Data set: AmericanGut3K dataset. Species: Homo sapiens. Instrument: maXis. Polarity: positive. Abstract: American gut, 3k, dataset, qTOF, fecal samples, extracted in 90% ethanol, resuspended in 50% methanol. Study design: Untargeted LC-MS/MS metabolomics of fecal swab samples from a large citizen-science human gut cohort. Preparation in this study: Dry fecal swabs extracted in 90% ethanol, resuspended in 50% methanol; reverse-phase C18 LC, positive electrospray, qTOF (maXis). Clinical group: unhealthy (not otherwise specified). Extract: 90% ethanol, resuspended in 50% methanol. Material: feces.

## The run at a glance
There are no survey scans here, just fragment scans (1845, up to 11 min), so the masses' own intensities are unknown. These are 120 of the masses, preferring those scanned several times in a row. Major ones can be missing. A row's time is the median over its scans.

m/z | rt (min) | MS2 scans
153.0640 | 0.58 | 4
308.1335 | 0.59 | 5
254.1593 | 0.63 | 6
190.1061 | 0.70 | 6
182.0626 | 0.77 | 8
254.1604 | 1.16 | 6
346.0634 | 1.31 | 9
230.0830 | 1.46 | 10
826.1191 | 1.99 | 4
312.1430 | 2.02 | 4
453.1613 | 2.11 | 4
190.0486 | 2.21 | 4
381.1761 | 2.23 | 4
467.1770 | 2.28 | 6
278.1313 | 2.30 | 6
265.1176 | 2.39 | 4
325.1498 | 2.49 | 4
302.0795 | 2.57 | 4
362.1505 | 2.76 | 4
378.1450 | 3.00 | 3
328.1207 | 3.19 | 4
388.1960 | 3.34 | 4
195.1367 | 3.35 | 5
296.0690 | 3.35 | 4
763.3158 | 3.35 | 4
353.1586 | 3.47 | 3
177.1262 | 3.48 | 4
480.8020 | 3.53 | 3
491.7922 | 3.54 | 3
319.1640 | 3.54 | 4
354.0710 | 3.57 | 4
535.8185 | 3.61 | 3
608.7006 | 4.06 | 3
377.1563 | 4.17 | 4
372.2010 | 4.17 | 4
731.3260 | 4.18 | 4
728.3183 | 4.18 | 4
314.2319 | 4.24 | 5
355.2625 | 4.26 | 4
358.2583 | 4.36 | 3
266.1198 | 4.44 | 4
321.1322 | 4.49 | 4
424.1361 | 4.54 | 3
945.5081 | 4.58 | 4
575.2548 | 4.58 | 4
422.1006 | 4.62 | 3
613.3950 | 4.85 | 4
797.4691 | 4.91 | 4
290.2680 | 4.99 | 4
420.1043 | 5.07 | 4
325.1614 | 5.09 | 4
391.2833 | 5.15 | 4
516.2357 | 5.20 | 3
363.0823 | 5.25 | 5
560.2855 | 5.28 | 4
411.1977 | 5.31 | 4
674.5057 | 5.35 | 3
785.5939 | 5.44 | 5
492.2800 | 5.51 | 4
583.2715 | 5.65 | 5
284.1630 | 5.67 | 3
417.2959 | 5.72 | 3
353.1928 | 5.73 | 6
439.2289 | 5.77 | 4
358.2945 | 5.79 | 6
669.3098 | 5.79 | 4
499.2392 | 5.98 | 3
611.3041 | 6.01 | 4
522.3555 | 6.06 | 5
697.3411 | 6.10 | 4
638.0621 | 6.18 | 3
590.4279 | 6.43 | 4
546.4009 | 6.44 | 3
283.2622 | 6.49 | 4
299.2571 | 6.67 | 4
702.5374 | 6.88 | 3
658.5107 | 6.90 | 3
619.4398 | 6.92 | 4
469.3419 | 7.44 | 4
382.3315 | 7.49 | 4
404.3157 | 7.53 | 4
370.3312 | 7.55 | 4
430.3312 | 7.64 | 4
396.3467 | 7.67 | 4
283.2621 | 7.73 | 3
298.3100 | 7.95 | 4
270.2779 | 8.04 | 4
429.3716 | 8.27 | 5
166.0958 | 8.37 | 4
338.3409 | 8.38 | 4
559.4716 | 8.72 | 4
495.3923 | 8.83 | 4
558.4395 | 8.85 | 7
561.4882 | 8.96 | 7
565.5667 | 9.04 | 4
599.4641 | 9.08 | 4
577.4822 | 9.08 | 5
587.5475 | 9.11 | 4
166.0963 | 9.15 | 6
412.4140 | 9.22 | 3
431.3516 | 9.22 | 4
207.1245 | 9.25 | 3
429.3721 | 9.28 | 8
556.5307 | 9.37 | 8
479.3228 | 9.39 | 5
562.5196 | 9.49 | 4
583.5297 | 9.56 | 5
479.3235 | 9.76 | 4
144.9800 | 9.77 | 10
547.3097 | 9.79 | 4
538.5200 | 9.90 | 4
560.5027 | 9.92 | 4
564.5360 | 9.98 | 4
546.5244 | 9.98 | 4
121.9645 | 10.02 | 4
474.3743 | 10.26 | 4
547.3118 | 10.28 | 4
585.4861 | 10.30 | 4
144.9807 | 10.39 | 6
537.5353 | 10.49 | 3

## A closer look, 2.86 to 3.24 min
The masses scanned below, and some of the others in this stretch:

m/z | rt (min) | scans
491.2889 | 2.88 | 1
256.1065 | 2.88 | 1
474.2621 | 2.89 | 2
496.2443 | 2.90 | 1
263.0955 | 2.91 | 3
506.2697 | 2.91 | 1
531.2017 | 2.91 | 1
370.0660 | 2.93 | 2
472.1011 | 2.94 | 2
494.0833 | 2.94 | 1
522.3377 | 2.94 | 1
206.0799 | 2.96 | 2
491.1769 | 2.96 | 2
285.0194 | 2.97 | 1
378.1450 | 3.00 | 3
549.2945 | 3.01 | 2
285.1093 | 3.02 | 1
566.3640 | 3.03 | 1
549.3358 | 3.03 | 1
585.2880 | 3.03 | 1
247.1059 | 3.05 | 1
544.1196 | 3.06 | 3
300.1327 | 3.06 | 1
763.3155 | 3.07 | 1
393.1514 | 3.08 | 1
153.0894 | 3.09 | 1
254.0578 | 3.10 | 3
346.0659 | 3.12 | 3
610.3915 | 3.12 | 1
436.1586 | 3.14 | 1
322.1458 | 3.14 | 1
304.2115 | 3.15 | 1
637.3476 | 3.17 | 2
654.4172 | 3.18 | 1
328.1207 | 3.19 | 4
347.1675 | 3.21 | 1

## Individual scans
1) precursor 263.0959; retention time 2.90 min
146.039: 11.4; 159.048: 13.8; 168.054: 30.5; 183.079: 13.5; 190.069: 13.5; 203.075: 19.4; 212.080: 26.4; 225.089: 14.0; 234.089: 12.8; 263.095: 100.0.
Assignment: Neutral losses: C2H4O2 to 203.075. Ranked ion formulas (unconfirmed): C12H15N4OS+, score 0.19. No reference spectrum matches.

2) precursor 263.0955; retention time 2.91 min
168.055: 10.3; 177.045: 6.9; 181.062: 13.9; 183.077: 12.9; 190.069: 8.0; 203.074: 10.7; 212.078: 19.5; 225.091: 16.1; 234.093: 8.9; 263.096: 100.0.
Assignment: Neutral losses: C2H4O2 to 203.074. No formula scored well. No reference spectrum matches.

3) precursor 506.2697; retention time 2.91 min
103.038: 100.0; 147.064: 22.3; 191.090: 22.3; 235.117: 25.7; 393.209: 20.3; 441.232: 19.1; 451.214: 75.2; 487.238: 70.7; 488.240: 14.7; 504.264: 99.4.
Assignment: Low-mass fragments fit 103.038 C4H7O3+. No formula scored well. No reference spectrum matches.

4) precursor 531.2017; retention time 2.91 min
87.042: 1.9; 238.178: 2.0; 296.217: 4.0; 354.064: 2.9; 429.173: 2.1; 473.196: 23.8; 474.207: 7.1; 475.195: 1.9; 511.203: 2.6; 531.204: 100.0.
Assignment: Low-mass fragments fit 87.042 C4H7O2+. No formula scored well. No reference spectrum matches.

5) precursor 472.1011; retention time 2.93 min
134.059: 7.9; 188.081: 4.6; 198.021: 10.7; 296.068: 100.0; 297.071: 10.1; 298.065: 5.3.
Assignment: Likely formula C18H21N3O10S ([M+H]+, ion C18H22N3O10S+).
Assigned peaks: 134.059 C8H8NO+; 188.081 C10H10N3O+; 198.021 C8H8NO3S+; 296.068 C12H14N3O4S+ loss of C6H8O6
Possible structures for C18H21N3O10S [M+H]+ (probability): CC(=O)Nc1ccc(S(=O)(=O)N(c2cc(C)on2)C2OC(C(=O)O)C(O)C(O)C2O)cc1 (in silico), p=0.18; CC(=O)Nc1ccc(S(=O)(=O)Nc2cc(CC3OC(C(=O)O)C(O)C(O)C3O)on2)cc1 (in silico), p=0.03; something else, p=0.79

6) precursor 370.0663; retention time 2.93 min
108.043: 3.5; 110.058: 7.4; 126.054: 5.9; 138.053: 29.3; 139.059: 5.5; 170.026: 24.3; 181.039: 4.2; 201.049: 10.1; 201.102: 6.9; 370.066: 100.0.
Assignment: Likely formula C15H13F2N3O4S ([M+H]+, ion C15H14F2N3O4S+). Likely class: Benzimidazoles.
Assigned peaks: 110.058 C6H8NO+; 138.053 C7H8NO2+; 370.066 C15H14F2N3O4S+ precursor

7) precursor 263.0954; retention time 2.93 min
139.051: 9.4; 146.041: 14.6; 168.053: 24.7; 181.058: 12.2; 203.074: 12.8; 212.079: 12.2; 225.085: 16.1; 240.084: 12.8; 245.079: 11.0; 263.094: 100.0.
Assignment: Neutral losses: C2H4O2 to 203.074. No formula scored well. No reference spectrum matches.

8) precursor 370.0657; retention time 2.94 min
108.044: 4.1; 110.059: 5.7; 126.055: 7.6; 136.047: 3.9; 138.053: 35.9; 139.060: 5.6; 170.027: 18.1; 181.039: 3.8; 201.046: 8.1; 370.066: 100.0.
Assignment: Likely formula C15H13F2N3O4S ([M+H]+, ion C15H14F2N3O4S+). Likely class: Benzimidazoles.
Assigned peaks: 138.053 C7H8NO2+; 370.066 C15H14F2N3O4S+ precursor

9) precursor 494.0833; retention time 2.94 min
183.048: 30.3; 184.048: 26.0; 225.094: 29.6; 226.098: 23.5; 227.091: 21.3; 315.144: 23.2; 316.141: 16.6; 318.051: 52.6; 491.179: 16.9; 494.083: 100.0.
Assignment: Comes out with scan 5, and together they fit one molecule, C18H21N3O10S, as [M+H]+ there and [M+Na]+ here. So this ion is probably C18H21N3NaO10S+.
Assigned peaks: 183.048 C5H11O7+; 494.083 C18H21N3NaO10S+ precursor

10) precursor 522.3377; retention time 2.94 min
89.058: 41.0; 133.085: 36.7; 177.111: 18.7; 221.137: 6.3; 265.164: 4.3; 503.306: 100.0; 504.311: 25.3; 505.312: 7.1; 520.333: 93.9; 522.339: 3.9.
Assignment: Best ion formula, uncertain: C22H50NO12+. The selected precursor is its M+2 isotope peak.

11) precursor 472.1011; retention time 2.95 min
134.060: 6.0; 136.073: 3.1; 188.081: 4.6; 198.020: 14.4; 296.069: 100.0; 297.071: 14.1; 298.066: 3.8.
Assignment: Likely formula C18H21N3O10S ([M+H]+, ion C18H22N3O10S+).
Assigned peaks: 134.060 C8H8NO+; 188.081 C10H10N3O+; 198.020 C8H8NO3S+
Possible structures for C18H21N3O10S [M+H]+ (probability): CC(=O)Nc1ccc(S(=O)(=O)N(c2cc(C)on2)C2OC(C(=O)O)C(O)C(O)C2O)cc1 (in silico), p=0.18; CC(=O)Nc1ccc(S(=O)(=O)Nc2cc(CC3OC(C(=O)O)C(O)C(O)C3O)on2)cc1 (in silico), p=0.03; something else, p=0.79

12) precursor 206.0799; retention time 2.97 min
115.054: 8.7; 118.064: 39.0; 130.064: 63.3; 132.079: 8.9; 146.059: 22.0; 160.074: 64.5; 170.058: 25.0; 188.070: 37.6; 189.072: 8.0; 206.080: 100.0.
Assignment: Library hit: Indolelactic acid; C11H11NO3; [M+H]+; O=C(O)C(O)Cc1c[nH]c2ccccc12. No standard was run, so an isomer is possible.
Assigned peaks: 115.054 C9H7+ loss of C2H5NO3; 118.064 C8H8N+ loss of C3H4O3; 130.064 C9H8N+ indolylmethyl (quinolinium); 132.079 C9H10N+ loss of C2H2O3; 146.059 C9H8NO+ loss of C2H4O2; 160.074 C10H10NO+ loss of CH2O2; 170.058 C11H8NO+ loss of 2 H2O; 188.070 C11H10NO2+ loss of H2O; 206.080 C11H12NO3+ precursor

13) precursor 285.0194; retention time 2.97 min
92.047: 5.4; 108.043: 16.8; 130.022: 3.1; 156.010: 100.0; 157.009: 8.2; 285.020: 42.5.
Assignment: Likely Sulfachloropyridazine, Nc1ccc(S(=O)(=O)Nc2ccc(Cl)nn2)cc1 (C10H9ClN4O2S, [M+H]+). Likely class: Benzene and substituted derivatives.
Assigned peaks: 92.047 C6H6N+ loss of C4H4ClN3O2S; 108.043 C6H6NO+ loss of C4H4ClN3OS; 156.010 C6H6NO2S+ loss of C4H4ClN3; 285.020 C10H10ClN4O2S+ precursor
Possible structures for C10H9ClN4O2S [M+H]+ (probability): Sulfachloropyridazine, Nc1ccc(S(=O)(=O)Nc2ccc(Cl)nn2)cc1, p=0.88; Sulfaclozine, Nc1ccc(S(=O)(=O)Nc2cncc(Cl)n2)cc1, p=0.04; something else, p=0.08

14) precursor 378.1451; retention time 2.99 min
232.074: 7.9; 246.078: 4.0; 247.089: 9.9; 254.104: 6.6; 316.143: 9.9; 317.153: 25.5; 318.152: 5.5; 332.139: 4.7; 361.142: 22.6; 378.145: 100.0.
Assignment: [M+H]+ of Levofloxacin N-oxide (C18H20FN3O5); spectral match. N1(c2c(F)cc3c(=O)c(C(=O)O)cn4c3c2OCC4C)CC[N+](C)([O-])CC1.
Assigned peaks: 316.143 C17H19FN3O2+ loss of CH2O3; 332.139 C17H19FN3O3+ loss of CH2O2; 378.145 C18H21FN3O5+ precursor

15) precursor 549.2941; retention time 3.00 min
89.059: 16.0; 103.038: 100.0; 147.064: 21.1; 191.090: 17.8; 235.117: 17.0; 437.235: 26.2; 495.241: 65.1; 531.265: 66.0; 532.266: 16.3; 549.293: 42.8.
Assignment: Low-mass fragments fit 103.038 C4H7O3+, 89.059 C4H9O2+. Often a marker: 89.059 (polyethylene glycol unit); isomers are possible. Ranked ion formulas (unconfirmed): C29H45N2O6S+, score 0.13. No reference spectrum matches.

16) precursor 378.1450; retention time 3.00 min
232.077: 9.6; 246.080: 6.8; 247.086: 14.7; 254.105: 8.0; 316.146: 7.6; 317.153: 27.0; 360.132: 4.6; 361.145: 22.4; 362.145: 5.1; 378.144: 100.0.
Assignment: Likely Levofloxacin N-oxide, CC1COc2c(N3CC[N+](C)([O-])CC3)c(F)cc3c(=O)c(C(=O)O)cn1c23 (C18H20FN3O5, [M+H]+).
Assigned peaks: 232.077 C13H11FNO2+ loss of C5H10N2O3; 254.105 C15H13FN3+ loss of C3H8O5; 360.132 C18H19FN3O4+ loss of H2O; 378.144 C18H21FN3O5+ precursor
Possible structures for C18H20FN3O5 [M+H]+ (probability): Levofloxacin N-oxide, CC1COc2c(N3CC[N+](C)([O-])CC3)c(F)cc3c(=O)c(C(=O)O)cn1c23, p=0.71; CC1COc2c(N3CCN(C)CC3)c(F)cc3c2[N+]1([O-])C=C(C(=O)O)C3=O, p=0.05; something else, p=0.24

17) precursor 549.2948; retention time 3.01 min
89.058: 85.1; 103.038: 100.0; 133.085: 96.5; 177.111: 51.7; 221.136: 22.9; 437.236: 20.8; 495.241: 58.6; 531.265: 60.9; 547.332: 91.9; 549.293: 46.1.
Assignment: Low-mass fragments fit 103.038 C4H7O3+, 89.058 C4H9O2+. Often a marker: 89.058 (polyethylene glycol unit); isomers are possible. No formula scored well. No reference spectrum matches.

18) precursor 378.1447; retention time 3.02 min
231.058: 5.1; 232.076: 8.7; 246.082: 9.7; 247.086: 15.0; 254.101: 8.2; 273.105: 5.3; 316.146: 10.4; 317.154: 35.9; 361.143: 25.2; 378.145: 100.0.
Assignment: Tentative: Levofloxacin N-oxide (C18H20FN3O5, [M+H]+), CC1COc2c(N3CC[N+](C)([O-])CC3)c(F)cc3c(=O)c(C(=O)O)cn1c23, or a close isomer.
Assigned peaks: 231.058 C17H8F+; 254.101 C12H16NO5+ loss of C6H5FN2; 316.146 C17H19FN3O2+ loss of CH2O3; 378.145 C18H21FN3O5+ precursor

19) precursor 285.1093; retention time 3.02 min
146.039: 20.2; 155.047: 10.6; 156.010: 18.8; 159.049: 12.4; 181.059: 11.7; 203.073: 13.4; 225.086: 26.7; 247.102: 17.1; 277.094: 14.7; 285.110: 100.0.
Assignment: Best ion formula, uncertain: C15H18NaO4+. A better scan would help confirm this.

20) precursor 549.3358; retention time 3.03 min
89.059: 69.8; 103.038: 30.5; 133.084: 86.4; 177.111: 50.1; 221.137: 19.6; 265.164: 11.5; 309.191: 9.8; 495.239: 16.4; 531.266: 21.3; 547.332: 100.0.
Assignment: Low-mass fragments fit 103.038 C4H7O3+, 89.059 C4H9O2+. Often a marker: 89.059 (polyethylene glycol unit); isomers are possible. No formula scored well. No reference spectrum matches.

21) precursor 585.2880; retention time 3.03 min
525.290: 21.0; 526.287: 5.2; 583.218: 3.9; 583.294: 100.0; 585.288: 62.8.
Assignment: Best ion formula, uncertain: C24H50KO13+. A better scan would help confirm this.

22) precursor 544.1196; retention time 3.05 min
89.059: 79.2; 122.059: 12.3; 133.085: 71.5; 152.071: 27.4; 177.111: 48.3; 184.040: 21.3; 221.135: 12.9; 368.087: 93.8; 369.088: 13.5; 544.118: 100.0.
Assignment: [M+H]+ of C22H23F2N3O9S; a weak lead is COc1ccnc(CSc2nc3cc(OC(F)F)ccc3n2C2OC(C(=O)O)C(O)C(O)C2O)c1OC or something close to it.
Assigned peaks: 89.059 C4H9O2+; 133.085 C6H13O3+; 177.111 C8H17O4+; 544.118 C22H24F2N3O9S+ precursor
Possible structures for C22H23F2N3O9S [M+H]+ (probability): COc1ccnc(CSc2nc3cc(OC(F)F)ccc3n2C2OC(C(=O)O)C(O)C(O)C2O)c1OC, p=0.35; COc1ccnc(CSc2nc3ccc(OC(F)F)cc3n2C2OC(C(=O)O)C(O)C(O)C2O)c1OC (in silico), p=0.05; something else, p=0.60

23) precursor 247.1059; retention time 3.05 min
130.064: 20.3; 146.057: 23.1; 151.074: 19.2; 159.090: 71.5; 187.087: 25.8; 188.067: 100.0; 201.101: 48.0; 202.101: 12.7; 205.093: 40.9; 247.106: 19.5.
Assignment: Likely N-Acetyltryptophan, CC(=O)NC(Cc1c[nH]c2ccccc12)C(=O)O (C13H14N2O3, [M+H]+).
Assigned peaks: 130.064 C9H8N+ indolylmethyl (quinolinium); 151.074 C9H11O2+ loss of C4H4N2O; 159.090 C10H11N2+ tryptophan immonium; 187.087 C11H11N2O+ loss of C2H4O2; 201.101 C12H13N2O+ loss of CH2O2; 247.106 C13H15N2O3+ precursor
Possible structures for C13H14N2O3 [M+H]+ (probability): N-Acetyltryptophan, CC(=O)NC(Cc1c[nH]c2ccccc12)C(=O)O, p=0.84; something else, p=0.16

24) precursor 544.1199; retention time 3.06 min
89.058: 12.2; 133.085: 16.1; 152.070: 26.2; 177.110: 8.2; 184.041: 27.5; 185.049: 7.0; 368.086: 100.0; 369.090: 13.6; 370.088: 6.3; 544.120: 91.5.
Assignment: [M+H]+ of C22H23F2N3O9S; a weak lead is COc1ccnc(CSc2nc3cc(OC(F)F)ccc3n2C2OC(C(=O)O)C(O)C(O)C2O)c1OC or something close to it. A better scan would help confirm this.
Assigned peaks: 133.085 C6H13O3+; 544.120 C22H24F2N3O9S+ precursor
Possible structures for C22H23F2N3O9S [M+H]+ (probability): COc1ccnc(CSc2nc3cc(OC(F)F)ccc3n2C2OC(C(=O)O)C(O)C(O)C2O)c1OC, p=0.25; COc1ccnc(CSc2nc3ccc(OC(F)F)cc3n2C2OC(C(=O)O)C(O)C(O)C2O)c1OC (in silico), p=0.04; something else, p=0.71

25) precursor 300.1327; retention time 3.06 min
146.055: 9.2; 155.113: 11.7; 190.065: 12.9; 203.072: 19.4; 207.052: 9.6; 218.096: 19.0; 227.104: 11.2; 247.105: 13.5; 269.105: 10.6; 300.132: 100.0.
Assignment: Ion formula C16H18N3O3+; adduct and structure open. A better scan would help confirm this.

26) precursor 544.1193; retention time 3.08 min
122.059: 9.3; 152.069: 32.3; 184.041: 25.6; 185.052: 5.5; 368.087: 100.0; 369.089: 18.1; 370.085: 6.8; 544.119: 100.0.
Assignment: [M+H]+ of C22H23F2N3O9S; a weak lead is COc1ccnc(CSc2nc3cc(OC(F)F)ccc3n2C2OC(C(=O)O)C(O)C(O)C2O)c1OC or something close to it. A better scan would help confirm this.
Possible structures for C22H23F2N3O9S [M+H]+ (probability): COc1ccnc(CSc2nc3cc(OC(F)F)ccc3n2C2OC(C(=O)O)C(O)C(O)C2O)c1OC, p=0.25; COc1ccnc(CSc2nc3ccc(OC(F)F)cc3n2C2OC(C(=O)O)C(O)C(O)C2O)c1OC (in silico), p=0.04; something else, p=0.71

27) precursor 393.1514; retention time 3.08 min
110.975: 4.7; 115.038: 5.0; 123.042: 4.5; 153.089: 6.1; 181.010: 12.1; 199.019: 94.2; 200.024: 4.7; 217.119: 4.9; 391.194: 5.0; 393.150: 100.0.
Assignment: Best ion formula, uncertain: C18H26NaO8+. A better scan would help confirm this.
Assigned peaks: 115.038 C5H7O3+; 181.010 C6H6NaO5+; 199.019 C6H8NaO6+ loss of C12H18O2; 217.119 C12H18NaO2+ loss of C6H8O6; 393.150 C18H26NaO8+ precursor

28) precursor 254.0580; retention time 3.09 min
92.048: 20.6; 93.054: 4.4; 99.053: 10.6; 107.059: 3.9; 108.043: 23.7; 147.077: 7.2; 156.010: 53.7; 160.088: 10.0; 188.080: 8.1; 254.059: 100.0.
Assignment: Likely formula C10H11N3O3S ([M+H]+, ion C10H12N3O3S+). Likely class: Benzene and substituted derivatives.
Assigned peaks: 92.048 C6H6N+ loss of C4H6N2O3S; 99.053 C4H7N2O+ loss of C6H5NO2S; 107.059 C6H7N2+ loss of C4H5NO3S; 108.043 C6H6NO+ loss of C4H6N2O2S; 156.010 C6H6NO2S+ loss of C4H6N2O; 188.080 C10H10N3O+ loss of H2O2S; 254.059 C10H12N3O3S+ precursor

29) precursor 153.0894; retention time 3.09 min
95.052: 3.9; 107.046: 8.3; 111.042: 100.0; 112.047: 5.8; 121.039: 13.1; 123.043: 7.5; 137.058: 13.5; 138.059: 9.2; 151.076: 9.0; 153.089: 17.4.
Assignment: Likely formula C9H12O2 ([M+H]+, ion C9H13O2+).
Assigned peaks: 111.042 C6H7O2+ loss of C3H6; 123.043 C7H7O2+ loss of C2H6; 137.058 C8H9O2+ loss of CH4; 153.089 C9H13O2+ precursor
Possible structures for C9H12O2 [M+H]+ (probability): 4-propylbenzene-1,2-diol, CCCc1ccc(O)c(O)c1, p=0.11; 2-Isopropyl-1,4-benzenediol, CC(C)c1cc(O)ccc1O, p=0.05; 3-propylcatechol, CCCc1cccc(O)c1O, p=0.05; something else, p=0.79

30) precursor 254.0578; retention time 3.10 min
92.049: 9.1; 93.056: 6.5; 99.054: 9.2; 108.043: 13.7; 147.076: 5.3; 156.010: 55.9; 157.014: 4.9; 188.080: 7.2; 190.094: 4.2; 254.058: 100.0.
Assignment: Likely formula C10H11N3O3S ([M+H]+, ion C10H12N3O3S+). Likely class: Benzene and substituted derivatives.
Assigned peaks: 92.049 C6H6N+ loss of C4H6N2O3S; 99.054 C4H7N2O+ loss of C6H5NO2S; 108.043 C6H6NO+ loss of C4H6N2O2S; 156.010 C6H6NO2S+ loss of C4H6N2O; 188.080 C10H10N3O+ loss of H2O2S; 190.094 C10H12N3O+ loss of O2S; 254.058 C10H12N3O3S+ precursor

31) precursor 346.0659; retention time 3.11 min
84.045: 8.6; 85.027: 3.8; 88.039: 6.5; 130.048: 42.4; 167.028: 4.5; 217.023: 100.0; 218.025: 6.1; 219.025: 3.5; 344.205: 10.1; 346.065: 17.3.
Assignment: Neutral losses: C5H7NO3 to 217.023. Ranked ion formulas (unconfirmed): C15H12N3O7+, score 0.59; C13H17NO8P+, score 0.09. If C15H12N3O7+: peaks explained: 88.039 C3H6NO2+, 84.045 C4H6NO+. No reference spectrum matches.

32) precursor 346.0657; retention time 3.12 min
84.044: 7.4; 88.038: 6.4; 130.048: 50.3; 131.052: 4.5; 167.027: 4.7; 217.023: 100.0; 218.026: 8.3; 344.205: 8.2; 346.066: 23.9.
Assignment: Neutral losses: C5H7NO3 to 217.023. Ranked ion formulas (unconfirmed): C15H12N3O7+, score 0.59. If C15H12N3O7+: fragments: 88.038 C3H6NO2+, 84.044 C4H6NO+. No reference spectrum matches.

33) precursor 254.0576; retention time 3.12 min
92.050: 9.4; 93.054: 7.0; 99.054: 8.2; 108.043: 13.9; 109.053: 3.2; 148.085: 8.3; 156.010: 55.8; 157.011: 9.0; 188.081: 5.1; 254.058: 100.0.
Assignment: Likely formula C10H11N3O3S ([M+H]+, ion C10H12N3O3S+). Likely class: Benzene and substituted derivatives.
Assigned peaks: 99.054 C4H7N2O+ loss of C6H5NO2S; 108.043 C6H6NO+ loss of C4H6N2O2S; 148.085 C8H10N3+ loss of C2H2O3S; 156.010 C6H6NO2S+ loss of C4H6N2O; 188.081 C10H10N3O+ loss of H2O2S; 254.058 C10H12N3O3S+ precursor

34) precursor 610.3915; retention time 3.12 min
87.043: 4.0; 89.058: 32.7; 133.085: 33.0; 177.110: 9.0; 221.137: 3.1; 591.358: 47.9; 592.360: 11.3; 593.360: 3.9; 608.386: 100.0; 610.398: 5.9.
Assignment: [M+NH4]+ of C26H54O14; best candidate, uncertain: HO-PEG13-OH, OCCOCCOCCOCCOCCOCCOCCOCCOCCOCCOCCOCCOCCO. The selected precursor is its M+2 isotope peak.

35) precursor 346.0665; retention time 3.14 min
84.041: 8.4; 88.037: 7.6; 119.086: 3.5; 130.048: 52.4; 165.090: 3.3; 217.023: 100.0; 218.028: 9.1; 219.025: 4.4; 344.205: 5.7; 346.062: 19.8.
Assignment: Neutral losses: C5H7NO3 to 217.023. Low-mass fragments fit 88.037 C3H6NO2+. No formula scored well. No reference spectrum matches.

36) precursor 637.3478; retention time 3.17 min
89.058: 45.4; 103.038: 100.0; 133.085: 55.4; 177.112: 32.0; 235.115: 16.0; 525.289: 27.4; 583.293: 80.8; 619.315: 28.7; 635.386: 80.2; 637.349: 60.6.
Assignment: Low-mass fragments fit 103.038 C4H7O3+, 89.058 C4H9O2+. Often a marker: 89.058 (polyethylene glycol unit); isomers are possible. No formula scored well. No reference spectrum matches.

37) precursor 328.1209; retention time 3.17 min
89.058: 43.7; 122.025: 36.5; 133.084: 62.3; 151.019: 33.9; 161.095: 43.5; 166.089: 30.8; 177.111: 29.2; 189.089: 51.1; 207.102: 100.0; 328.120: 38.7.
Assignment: Likely formula C15H21NO5S ([M+H]+, ion C15H22NO5S+). Likely class: Carboxylic acids and derivatives. A better scan would help confirm this.
Assigned peaks: 89.058 C4H9O2+; 122.025 C3H8NO2S+; 133.084 C6H13O3+ loss of C9H9NO2S; 151.019 C8H7OS+ loss of C7H15NO4; 161.095 C11H13O+ loss of C4H9NO4S; 166.089 C6H16NO2S+ loss of C9H6O3; 177.111 C8H17O4+ loss of C7H5NOS; 189.089 C12H13O2+ loss of C3H9NO3S; 328.120 C15H22NO5S+ precursor

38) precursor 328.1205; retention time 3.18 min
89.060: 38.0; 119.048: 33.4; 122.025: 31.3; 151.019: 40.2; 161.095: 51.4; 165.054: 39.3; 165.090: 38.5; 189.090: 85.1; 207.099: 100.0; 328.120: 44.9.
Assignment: Likely formula C15H21NO5S ([M+H]+, ion C15H22NO5S+). Likely class: Carboxylic acids and derivatives.
Assigned peaks: 89.060 C4H9O2+; 119.048 C8H7O+; 122.025 C3H8NO2S+; 151.019 C8H7OS+ loss of C7H15NO4; 161.095 C11H13O+ loss of C4H9NO4S; 165.054 C9H9O3+ loss of C6H13NO2S; 165.090 C10H13O2+ loss of C5H9NO3S; 189.090 C12H13O2+ loss of C3H9NO3S; 207.099 C12H15O3+ loss of C3H7NO2S; 328.120 C15H22NO5S+ precursor

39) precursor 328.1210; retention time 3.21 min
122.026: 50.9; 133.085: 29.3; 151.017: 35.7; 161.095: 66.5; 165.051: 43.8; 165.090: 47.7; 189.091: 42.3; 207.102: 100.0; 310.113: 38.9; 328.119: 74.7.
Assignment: Likely formula C15H21NO5S ([M+H]+, ion C15H22NO5S+). Likely class: Carboxylic acids and derivatives.
Assigned peaks: 122.026 C3H8NO2S+; 133.085 C6H13O3+ loss of C9H9NO2S; 161.095 C11H13O+ loss of C4H9NO4S; 165.090 C10H13O2+ loss of C5H9NO3S; 189.091 C12H13O2+ loss of C3H9NO3S; 207.102 C9H19O3S+ loss of C6H3NO2; 328.119 C15H22NO5S+ precursor

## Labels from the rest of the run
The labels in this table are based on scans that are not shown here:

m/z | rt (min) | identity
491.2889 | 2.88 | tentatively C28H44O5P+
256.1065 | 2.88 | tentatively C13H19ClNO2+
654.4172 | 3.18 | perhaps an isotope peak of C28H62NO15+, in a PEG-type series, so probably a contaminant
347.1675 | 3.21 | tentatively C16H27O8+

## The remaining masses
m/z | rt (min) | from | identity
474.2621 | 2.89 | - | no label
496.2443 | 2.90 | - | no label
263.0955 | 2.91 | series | likely a PEG-type polymer or detergent, one of a series 44.026 Da apart in neutral mass
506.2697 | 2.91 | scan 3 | no label
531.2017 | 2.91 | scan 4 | no label
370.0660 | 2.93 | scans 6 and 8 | probably C15H13F2N3O4S [M+H]+
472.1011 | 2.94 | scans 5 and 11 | probably C18H21N3O10S [M+H]+
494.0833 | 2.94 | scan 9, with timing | probably [M+Na]+ of the molecule that gives 472.1011 (C18H21N3O10S)
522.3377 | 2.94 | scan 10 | perhaps an isotope peak of C22H50NO12+, in a PEG-type series, so probably a contaminant
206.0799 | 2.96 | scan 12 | putatively Indolelactic acid, C11H11NO3 [M+H]+
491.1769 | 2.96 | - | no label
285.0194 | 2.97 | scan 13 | likely Sulfachloropyridazine, C10H9ClN4O2S [M+H]+, often an added standard
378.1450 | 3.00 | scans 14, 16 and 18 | putatively Levofloxacin N-oxide, C18H20FN3O5 [M+H]+
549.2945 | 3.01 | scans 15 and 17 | no label
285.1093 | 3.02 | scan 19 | tentatively C15H18NaO4+, in a PEG-type series, so probably a contaminant
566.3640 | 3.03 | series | likely a PEG-type polymer or detergent, one of a series 44.026 Da apart in neutral mass
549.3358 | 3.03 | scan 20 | no label
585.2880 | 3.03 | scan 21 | tentatively C24H50KO13+
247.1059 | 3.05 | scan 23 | likely N-Acetyltryptophan, C13H14N2O3 [M+H]+
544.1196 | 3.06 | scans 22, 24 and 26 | tentatively COc1ccnc(CSc2nc3cc(OC(F)F)ccc3n2C2OC(C(=O)O)C(O)C(O)C2O)c1OC or an isomer, C22H23F2N3O9S [M+H]+
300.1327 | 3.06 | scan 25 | probably C16H18N3O3+
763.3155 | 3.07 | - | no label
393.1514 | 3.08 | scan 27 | tentatively C18H26NaO8+
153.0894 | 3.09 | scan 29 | probably C9H12O2 [M+H]+
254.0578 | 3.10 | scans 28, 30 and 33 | probably C10H11N3O3S [M+H]+
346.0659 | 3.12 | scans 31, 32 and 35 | no label
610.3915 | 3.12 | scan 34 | perhaps an isotope peak of C26H58NO14+, in a PEG-type series, so probably a contaminant
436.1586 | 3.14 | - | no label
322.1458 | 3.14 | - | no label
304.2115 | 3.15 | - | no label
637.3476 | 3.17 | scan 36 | no label
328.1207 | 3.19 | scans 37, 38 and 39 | probably C15H21NO5S [M+H]+

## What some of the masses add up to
- At 2.94 min, 2 masses probably come from one molecule, C18H21N3O10S: 472.1011 [M+H]+ and 494.0833 [M+Na]+.